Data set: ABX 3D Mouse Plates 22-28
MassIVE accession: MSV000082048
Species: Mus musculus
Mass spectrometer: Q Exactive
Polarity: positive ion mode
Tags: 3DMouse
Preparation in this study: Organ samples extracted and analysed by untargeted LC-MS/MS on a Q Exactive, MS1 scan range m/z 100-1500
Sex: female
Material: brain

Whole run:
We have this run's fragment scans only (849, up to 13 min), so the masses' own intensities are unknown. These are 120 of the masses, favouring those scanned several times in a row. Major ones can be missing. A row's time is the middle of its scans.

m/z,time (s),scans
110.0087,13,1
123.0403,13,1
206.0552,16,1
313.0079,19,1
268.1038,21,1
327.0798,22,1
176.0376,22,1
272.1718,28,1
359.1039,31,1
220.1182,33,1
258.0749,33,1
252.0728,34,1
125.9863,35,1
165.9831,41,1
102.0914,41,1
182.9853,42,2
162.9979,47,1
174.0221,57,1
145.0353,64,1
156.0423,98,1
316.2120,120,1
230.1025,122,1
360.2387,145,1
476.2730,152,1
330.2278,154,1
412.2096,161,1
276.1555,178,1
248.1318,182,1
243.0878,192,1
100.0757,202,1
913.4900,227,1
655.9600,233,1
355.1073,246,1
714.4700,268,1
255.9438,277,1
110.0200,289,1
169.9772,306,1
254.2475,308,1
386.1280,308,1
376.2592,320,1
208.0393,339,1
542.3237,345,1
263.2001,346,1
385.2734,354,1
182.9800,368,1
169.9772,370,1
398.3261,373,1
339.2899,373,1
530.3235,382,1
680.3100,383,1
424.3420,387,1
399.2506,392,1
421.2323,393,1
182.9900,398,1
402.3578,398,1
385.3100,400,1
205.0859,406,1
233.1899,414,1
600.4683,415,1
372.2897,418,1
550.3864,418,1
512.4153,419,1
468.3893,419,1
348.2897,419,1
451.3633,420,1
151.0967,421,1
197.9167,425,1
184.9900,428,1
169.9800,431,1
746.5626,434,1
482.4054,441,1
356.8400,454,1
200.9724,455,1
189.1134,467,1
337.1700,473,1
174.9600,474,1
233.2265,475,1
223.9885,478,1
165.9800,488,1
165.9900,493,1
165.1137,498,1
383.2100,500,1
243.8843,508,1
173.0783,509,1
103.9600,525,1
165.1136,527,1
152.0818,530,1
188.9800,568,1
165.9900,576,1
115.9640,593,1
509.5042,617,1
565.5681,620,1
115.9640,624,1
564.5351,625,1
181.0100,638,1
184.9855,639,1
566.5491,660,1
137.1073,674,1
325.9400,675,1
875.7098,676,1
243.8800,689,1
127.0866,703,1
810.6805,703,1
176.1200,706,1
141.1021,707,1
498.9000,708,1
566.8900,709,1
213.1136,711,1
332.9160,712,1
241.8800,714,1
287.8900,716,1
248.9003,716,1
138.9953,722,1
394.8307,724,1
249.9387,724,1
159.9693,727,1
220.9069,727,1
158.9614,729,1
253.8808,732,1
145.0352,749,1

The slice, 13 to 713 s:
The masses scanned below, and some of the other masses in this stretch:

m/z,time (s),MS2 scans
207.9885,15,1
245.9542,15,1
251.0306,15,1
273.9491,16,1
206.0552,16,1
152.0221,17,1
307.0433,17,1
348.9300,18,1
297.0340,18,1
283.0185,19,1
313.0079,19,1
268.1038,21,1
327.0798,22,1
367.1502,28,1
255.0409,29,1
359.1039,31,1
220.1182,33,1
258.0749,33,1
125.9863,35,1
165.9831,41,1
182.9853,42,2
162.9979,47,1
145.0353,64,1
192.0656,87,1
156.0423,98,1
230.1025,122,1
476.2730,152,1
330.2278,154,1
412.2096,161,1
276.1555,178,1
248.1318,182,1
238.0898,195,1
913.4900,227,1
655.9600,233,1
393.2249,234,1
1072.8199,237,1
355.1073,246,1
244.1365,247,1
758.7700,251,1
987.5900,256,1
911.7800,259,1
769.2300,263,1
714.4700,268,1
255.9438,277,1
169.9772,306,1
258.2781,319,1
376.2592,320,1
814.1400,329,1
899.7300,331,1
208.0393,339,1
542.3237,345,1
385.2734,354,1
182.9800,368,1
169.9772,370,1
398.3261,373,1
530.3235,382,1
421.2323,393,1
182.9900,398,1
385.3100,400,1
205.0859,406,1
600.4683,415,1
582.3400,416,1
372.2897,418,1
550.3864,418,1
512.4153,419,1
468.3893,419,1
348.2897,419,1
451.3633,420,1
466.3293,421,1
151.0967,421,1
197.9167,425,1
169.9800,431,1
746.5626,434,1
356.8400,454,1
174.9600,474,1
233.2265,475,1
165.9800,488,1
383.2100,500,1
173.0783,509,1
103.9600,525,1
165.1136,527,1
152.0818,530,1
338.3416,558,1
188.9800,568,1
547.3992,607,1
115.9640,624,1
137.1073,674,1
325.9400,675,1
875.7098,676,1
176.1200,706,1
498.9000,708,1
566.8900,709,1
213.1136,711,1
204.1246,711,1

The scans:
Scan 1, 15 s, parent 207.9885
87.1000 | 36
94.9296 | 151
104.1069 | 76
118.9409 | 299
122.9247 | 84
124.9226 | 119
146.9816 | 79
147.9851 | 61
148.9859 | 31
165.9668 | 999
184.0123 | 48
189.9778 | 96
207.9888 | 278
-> Reads as inorganic or metal-containing ion.

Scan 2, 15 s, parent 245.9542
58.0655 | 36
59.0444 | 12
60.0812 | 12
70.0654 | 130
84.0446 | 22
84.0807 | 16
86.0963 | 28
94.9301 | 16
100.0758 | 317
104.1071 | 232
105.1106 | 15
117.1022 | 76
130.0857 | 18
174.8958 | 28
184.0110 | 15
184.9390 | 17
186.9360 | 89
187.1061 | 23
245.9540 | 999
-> No confident match or formula.

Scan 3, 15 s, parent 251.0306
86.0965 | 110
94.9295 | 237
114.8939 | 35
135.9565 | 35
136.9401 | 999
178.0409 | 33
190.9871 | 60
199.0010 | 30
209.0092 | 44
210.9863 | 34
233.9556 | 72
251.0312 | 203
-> Reads as inorganic or metal-containing ion.

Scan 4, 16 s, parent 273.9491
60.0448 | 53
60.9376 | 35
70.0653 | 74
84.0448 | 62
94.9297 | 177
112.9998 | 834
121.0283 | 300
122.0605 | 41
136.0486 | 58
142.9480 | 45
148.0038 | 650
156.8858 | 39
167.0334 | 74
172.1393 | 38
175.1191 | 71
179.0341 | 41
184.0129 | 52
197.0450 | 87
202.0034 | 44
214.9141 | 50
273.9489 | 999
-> Reads as inorganic or metal-containing ion. This scan alone may not settle the call.

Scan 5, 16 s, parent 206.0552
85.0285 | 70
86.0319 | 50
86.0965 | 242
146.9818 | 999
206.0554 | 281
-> Losses from the precursor: C3H9N to 146.9818. Fragments: 146.9818 C2H5NaO4P+, 86.0965 C5H12N+. [M+Na]+ of C5H14NO4P, probably Phosphocholine, C[N+](C)(C)CCOP(=O)([O-])O.
Possible structures for C5H14NO4P [M+Na]+ (probability):
  Phosphocholine, C[N+](C)(C)CCOP(=O)([O-])O 0.90
  none of these 0.10

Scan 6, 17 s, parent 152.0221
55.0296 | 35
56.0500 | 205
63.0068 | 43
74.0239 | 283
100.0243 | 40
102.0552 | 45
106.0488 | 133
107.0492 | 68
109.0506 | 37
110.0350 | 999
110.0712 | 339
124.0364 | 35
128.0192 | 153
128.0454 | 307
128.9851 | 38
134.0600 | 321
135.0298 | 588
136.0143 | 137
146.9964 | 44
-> Small ions: 74.0239 C2H4NO2+.

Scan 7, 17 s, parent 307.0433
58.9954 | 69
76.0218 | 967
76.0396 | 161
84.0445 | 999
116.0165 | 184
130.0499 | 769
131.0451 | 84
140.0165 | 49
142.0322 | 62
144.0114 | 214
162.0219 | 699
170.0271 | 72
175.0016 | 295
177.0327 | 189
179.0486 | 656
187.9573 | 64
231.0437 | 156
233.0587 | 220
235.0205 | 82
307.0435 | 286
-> Losses from the precursor: C5H8O4 to 175.0016. Small ions: 130.0499 C5H8NO3+, 84.0445 C4H6NO+, 76.0396 C2H6NO2+. Often a marker: 84.0445 (glutamate or glutamine fragment); isomers are possible.

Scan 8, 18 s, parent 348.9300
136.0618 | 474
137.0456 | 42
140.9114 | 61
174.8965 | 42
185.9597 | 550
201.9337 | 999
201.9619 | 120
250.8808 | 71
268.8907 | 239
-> Reads as inorganic or metal-containing ion.

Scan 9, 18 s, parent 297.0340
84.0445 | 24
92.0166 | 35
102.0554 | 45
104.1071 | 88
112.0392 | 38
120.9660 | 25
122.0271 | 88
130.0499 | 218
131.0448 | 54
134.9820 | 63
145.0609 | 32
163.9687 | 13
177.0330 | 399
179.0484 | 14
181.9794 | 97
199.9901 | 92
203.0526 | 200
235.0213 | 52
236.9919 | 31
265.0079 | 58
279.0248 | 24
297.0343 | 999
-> Losses from the precursor: CH4O to 265.0079, C6H10O5 to 134.9820. Best ion formula, uncertain: C7H15NaO9P+. This ion alone may not settle the call.

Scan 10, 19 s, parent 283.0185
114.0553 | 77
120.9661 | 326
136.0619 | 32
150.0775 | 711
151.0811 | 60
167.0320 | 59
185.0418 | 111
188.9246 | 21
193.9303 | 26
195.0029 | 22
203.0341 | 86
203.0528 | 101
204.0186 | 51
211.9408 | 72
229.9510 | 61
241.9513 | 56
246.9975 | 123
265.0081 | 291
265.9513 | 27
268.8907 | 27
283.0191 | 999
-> Losses from the precursor: H2O to 265.0081, 2 H2O to 246.9975, H3PO4 to 185.0418, C6H10O5 to 120.9661. Fragments: 265.0081 C6H11NaO8P+, 185.0418 C6H10NaO5+. Ion C6H13NaO9P+, likely [M+Na]+ of C6H13O9P; structure open.

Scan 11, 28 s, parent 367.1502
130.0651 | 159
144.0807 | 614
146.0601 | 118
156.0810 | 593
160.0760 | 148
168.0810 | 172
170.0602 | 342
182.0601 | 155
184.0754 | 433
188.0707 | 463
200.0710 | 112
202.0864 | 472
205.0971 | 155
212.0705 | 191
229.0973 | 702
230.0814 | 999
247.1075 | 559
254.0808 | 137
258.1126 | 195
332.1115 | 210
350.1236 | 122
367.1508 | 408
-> C17H22N2O7, [M+H]+: 1-beta-D-Glucopyranosyl-L-tryptophan or an isomer (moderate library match). C(O)C1OC(n2cc(CC(N)C(=O)O)c3ccccc32)C(O)C(O)C1O

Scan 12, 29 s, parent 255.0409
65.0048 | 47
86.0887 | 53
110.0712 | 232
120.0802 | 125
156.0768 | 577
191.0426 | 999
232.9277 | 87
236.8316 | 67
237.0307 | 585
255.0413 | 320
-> Ion formula C8H12N2NaO4S+; adduct and structure open. This ion alone may not settle the call.

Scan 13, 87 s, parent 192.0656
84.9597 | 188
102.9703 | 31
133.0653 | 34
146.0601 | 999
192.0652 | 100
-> Ion C10H10NO3+, likely [M+H]+ of C10H9NO3; structure open.
Possible structures for C10H9NO3 [M+H]+ (probability):
  5-hydroxyindole-3-acetic acid, O=C(O)Cc1c[nH]c2ccc(O)cc12 0.29
  none of these 0.71

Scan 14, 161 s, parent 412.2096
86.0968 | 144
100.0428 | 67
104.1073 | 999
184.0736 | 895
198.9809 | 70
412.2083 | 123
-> Peaks explained: 184.0736 C5H15NO4P+, 104.1073 C5H14NO+, 86.0968 C5H12N+. Ion C17H35NO8P+, likely [M+H]+ of C17H34NO8P; structure open. Likely class: Glycerophospholipids.

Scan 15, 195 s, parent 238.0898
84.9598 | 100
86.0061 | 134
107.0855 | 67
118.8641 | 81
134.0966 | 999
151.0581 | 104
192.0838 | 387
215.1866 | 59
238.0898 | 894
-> Fragments: 192.0838 C11H14NS+, 134.0966 C9H12N+. Ion C12H16NO2S+, likely [M+H]+ of C12H15NO2S; structure open.

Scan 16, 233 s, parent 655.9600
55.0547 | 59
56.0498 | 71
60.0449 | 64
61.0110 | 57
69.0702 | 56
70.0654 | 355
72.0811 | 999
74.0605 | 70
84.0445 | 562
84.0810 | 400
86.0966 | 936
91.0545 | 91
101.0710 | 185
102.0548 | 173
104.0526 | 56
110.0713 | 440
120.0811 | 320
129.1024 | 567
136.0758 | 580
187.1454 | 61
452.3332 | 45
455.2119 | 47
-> Small ions: 136.0758 C8H10NO+, 129.1024 C6H13N2O+, 86.0966 C5H12N+, 84.0445 C4H6NO+, 72.0811 C4H10N+. Often a marker: 136.0758 (tyrosine immonium), 86.0966 (leucine or isoleucine immonium), 84.0445 (glutamate or glutamine fragment); isomers are possible.

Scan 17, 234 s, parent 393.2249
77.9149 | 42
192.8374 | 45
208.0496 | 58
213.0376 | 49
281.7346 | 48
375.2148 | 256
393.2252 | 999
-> Fragments: 375.2148 C20H32NaO5+, 213.0376 C7H10NaO6+. Ion formula C20H34NaO6+; adduct and structure open.
Possible structures for C20H34O6 [M+Na]+ (probability):
  Kalmanol, CC1(O)CC2(O)CC(O)C3(O)C(CC(O)C3(C)C)C(C)(O)C3CCC1C32 0.11
  6-keto-PGF1a, CCCCCC(O)C=CC1C(O)CC(O)C1CC(=O)CCCCC(=O)O 0.08
  grayanotoxin III, CC1(O)CC23CC(O)C4(O)C(CC(O)C4(C)C)C(C)(O)C2CCC1C3O 0.05
  none of these 0.76

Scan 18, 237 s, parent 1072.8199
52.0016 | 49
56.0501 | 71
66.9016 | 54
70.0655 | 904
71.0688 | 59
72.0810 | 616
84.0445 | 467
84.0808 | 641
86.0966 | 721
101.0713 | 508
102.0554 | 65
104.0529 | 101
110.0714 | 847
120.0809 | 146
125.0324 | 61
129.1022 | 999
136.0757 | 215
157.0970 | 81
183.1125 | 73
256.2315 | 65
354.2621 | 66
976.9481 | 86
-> Small ions: 129.1022 C6H13N2O+, 110.0714 C5H8N3+, 86.0966 C5H12N+, 84.0808 C5H10N+, 70.0655 C4H8N+. Often a marker: 110.0714 (histidine immonium), 86.0966 (leucine or isoleucine immonium), 84.0808 (lysine or pipecolate immonium); isomers are possible.

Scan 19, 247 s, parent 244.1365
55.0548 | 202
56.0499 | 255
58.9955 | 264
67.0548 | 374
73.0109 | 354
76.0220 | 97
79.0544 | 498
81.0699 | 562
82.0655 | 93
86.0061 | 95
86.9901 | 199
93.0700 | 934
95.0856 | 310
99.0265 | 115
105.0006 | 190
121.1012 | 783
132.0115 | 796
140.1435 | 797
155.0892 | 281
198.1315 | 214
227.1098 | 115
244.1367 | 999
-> Assigned product ions: 140.1435 C9H18N+, 93.0700 C7H9+. Ion formula C12H22NO2S+; adduct and structure open. Likely class: Carboxylic acids and derivatives.

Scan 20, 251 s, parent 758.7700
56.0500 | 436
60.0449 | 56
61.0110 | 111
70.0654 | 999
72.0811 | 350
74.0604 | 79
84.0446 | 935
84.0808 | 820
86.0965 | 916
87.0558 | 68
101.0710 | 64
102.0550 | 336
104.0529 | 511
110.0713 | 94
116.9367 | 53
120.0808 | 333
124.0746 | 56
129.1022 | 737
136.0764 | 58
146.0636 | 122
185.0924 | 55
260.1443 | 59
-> Small ions: 129.1022 C6H13N2O+, 86.0965 C5H12N+, 84.0808 C5H10N+, 84.0446 C4H6NO+, 70.0654 C4H8N+. Often a marker: 86.0965 (leucine or isoleucine immonium), 84.0808 (lysine or pipecolate immonium), 84.0446 (glutamate or glutamine fragment); isomers are possible.

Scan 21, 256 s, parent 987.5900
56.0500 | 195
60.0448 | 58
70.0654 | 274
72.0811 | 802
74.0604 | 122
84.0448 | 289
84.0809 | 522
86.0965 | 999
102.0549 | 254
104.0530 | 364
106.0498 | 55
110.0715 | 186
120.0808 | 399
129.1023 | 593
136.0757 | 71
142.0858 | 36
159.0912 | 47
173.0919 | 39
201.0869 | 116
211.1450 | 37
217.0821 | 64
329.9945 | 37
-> Small ions: 129.1023 C6H13N2O+, 120.0808 C8H10N+, 86.0965 C5H12N+, 84.0809 C5H10N+, 72.0811 C4H10N+. Often a marker: 120.0808 (phenylalanine immonium), 86.0965 (leucine or isoleucine immonium), 84.0809 (lysine or pipecolate immonium); isomers are possible.

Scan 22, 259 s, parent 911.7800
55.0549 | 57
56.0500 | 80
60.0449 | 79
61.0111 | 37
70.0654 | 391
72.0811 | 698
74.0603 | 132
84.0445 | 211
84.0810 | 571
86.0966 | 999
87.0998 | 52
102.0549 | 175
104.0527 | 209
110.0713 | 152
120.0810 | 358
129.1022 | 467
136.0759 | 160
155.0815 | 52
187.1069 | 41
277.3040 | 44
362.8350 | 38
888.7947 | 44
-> Small ions: 129.1022 C6H13N2O+, 86.0966 C5H12N+, 84.0810 C5H10N+, 72.0811 C4H10N+, 70.0654 C4H8N+. Often a marker: 86.0966 (leucine or isoleucine immonium), 84.0810 (lysine or pipecolate immonium), 70.0654 (proline immonium); isomers are possible.

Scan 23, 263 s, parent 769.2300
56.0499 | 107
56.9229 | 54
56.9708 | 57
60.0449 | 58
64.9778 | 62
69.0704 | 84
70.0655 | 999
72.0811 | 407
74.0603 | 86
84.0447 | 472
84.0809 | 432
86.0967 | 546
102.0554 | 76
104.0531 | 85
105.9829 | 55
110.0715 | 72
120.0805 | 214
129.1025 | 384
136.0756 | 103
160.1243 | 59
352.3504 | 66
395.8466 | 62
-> Small ions: 86.0967 C5H12N+, 84.0809 C5H10N+, 84.0447 C4H6NO+, 72.0811 C4H10N+, 70.0655 C4H8N+. Often a marker: 86.0967 (leucine or isoleucine immonium), 84.0809 (lysine or pipecolate immonium), 84.0447 (glutamate or glutamine fragment); isomers are possible.

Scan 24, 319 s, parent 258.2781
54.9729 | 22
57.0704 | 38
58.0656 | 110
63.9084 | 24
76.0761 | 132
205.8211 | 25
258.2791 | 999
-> Ion C16H36NO+, likely [M+H]+ of C16H35NO; structure open.

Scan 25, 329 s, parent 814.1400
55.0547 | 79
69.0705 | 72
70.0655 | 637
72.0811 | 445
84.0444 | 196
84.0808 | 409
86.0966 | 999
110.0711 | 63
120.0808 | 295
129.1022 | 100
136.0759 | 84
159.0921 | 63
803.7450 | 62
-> Small ions: 120.0808 C8H10N+, 86.0966 C5H12N+, 84.0808 C5H10N+, 72.0811 C4H10N+, 70.0655 C4H8N+. Often a marker: 120.0808 (phenylalanine immonium), 86.0966 (leucine or isoleucine immonium), 84.0808 (lysine or pipecolate immonium); isomers are possible.

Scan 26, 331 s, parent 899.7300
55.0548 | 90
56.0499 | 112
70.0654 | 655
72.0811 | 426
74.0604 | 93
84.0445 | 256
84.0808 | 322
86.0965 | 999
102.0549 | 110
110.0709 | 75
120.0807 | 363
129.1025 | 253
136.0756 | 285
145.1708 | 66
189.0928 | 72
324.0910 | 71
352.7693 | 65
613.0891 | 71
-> Small ions: 120.0807 C8H10N+, 86.0965 C5H12N+, 84.0808 C5H10N+, 72.0811 C4H10N+, 70.0654 C4H8N+. Often a marker: 120.0807 (phenylalanine immonium), 86.0965 (leucine or isoleucine immonium), 84.0808 (lysine or pipecolate immonium); isomers are possible.

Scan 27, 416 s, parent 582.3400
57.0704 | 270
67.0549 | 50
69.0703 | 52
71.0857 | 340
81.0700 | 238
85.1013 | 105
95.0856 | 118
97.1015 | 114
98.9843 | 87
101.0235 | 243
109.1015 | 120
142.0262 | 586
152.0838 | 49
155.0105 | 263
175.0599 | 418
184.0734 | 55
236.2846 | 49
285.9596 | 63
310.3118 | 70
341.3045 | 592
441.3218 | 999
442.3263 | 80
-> Assigned product ions: 441.3218 C25H45O6+, 341.3045 C21H41O3+, 142.0262 C2H9NO4P+. Ion formula C27H53NO10P+; adduct and structure open.

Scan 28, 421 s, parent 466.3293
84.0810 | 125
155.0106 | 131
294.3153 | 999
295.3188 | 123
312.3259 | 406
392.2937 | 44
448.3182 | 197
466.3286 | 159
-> Ion C23H49NO6P+, likely [M+H]+ of C23H48NO6P; structure open.

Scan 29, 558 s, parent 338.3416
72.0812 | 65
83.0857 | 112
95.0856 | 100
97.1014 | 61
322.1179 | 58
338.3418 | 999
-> Peaks explained: 95.0856 C7H11+, 83.0857 C6H11+, 72.0812 C4H10N+. Ion C22H44NO+, likely [M+H]+ of C22H43NO; structure open.

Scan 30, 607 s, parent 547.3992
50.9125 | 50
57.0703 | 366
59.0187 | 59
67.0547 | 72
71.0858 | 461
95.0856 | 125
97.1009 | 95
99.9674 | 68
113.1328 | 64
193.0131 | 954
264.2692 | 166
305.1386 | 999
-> Ion formula C33H55O6+; adduct and structure open.

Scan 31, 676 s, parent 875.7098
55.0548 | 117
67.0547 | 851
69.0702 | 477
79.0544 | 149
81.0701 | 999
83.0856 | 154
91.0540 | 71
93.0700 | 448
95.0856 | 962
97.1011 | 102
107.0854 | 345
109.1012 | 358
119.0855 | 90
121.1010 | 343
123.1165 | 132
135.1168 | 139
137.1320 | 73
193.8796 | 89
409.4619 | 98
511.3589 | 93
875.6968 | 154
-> Assigned product ions: 95.0856 C7H11+, 81.0701 C6H9+, 69.0702 C5H9+, 67.0547 C5H7+. Best ion formula, uncertain: C55H96NaO6+.

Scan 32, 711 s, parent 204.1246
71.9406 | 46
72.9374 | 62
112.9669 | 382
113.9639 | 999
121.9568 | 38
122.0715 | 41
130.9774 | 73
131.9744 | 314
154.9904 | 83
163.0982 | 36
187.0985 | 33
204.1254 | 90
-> Best ion formula, uncertain: C10H14N5+. This spectrum alone may not be enough to confirm it. Much of the strong signal is not assigned to this ion.

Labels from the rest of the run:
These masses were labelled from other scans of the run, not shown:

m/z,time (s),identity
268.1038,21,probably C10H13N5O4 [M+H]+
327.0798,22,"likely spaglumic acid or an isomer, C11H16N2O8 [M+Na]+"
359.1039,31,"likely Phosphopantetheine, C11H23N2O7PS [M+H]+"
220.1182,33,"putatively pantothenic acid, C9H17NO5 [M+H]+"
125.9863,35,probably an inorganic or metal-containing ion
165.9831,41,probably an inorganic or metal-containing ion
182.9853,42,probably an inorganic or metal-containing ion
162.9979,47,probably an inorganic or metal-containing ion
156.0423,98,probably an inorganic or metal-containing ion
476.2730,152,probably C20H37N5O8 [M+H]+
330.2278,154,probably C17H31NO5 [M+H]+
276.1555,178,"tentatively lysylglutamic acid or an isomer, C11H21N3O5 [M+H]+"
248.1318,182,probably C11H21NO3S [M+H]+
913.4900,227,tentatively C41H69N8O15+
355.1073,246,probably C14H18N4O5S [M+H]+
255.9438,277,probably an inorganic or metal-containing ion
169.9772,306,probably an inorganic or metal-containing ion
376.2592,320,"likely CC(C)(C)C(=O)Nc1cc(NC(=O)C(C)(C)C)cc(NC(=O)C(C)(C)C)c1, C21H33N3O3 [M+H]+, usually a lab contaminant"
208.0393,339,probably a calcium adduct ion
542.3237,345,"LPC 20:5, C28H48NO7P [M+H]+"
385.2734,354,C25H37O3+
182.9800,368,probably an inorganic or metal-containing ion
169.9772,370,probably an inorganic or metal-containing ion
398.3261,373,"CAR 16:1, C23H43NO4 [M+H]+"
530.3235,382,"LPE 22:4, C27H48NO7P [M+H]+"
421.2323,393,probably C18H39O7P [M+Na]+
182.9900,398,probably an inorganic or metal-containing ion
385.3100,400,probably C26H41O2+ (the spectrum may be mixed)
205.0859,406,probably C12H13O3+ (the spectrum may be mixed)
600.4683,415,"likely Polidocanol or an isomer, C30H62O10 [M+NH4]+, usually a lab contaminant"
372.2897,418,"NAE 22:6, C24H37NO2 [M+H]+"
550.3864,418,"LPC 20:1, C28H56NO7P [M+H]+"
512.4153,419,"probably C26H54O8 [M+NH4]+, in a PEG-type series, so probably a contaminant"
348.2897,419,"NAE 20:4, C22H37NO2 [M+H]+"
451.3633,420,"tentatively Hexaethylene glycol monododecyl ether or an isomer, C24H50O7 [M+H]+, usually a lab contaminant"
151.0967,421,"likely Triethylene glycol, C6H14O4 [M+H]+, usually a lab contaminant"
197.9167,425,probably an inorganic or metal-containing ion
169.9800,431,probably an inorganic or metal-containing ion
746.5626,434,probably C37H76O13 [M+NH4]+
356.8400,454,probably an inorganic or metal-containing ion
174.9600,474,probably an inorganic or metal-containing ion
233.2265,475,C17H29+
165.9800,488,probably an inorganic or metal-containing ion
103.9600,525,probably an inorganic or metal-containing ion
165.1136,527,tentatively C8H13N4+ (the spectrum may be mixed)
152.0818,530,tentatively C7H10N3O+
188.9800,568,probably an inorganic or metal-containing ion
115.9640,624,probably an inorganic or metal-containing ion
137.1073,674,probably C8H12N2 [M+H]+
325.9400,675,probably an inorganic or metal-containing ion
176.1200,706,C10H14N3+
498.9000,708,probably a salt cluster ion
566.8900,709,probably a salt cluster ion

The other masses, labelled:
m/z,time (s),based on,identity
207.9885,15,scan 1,probably an inorganic or metal-containing ion
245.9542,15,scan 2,unknown
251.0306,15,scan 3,probably an inorganic or metal-containing ion
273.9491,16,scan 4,probably an inorganic or metal-containing ion
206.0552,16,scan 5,"likely Phosphocholine, C5H14NO4P [M+Na]+"
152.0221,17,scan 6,unknown
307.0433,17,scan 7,unknown
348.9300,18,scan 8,probably an inorganic or metal-containing ion
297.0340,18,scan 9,tentatively C7H15NaO9P+
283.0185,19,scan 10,probably C6H13O9P [M+Na]+
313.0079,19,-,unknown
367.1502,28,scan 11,"tentatively 1-beta-D-Glucopyranosyl-L-tryptophan or an isomer, C17H22N2O7 [M+H]+"
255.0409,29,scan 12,probably C8H12N2NaO4S+
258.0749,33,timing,probably [M+K]+ of the molecule that gives 220.1182 (putatively pantothenic acid)
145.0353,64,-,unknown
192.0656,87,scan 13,probably C10H9NO3 [M+H]+
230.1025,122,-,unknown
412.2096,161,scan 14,probably C17H34NO8P [M+H]+
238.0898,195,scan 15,probably C12H15NO2S [M+H]+
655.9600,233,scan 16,unknown
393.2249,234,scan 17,C20H34NaO6+
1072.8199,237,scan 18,unknown
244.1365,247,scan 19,C12H22NO2S+
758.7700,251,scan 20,unknown
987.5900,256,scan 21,unknown
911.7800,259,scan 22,unknown
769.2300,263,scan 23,unknown
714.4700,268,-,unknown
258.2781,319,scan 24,probably C16H35NO [M+H]+
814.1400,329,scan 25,unknown
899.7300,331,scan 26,unknown
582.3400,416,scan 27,C27H53NO10P+
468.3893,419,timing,"probably [M+NH4]+ of the molecule that gives 451.3633 (tentatively Hexaethylene glycol monododecyl ether or an isomer), usually a lab contaminant"
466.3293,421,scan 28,probably C23H48NO6P [M+H]+
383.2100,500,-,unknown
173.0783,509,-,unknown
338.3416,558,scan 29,probably C22H43NO [M+H]+
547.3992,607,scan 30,C33H55O6+
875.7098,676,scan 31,tentatively C55H96NaO6+
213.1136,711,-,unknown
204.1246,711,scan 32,tentatively C10H14N5+ (the spectrum may be mixed)

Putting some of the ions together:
- At 33 s, 2 masses probably come from one molecule, putatively pantothenic acid (C9H17NO5): 220.1182 [M+H]+ and 258.0749 [M+K]+.
- At 420 s, 2 masses probably come from one molecule, tentatively Hexaethylene glycol monododecyl ether or an isomer (C24H50O7), usually a lab contaminant: 451.3633 [M+H]+ and 468.3893 [M+NH4]+.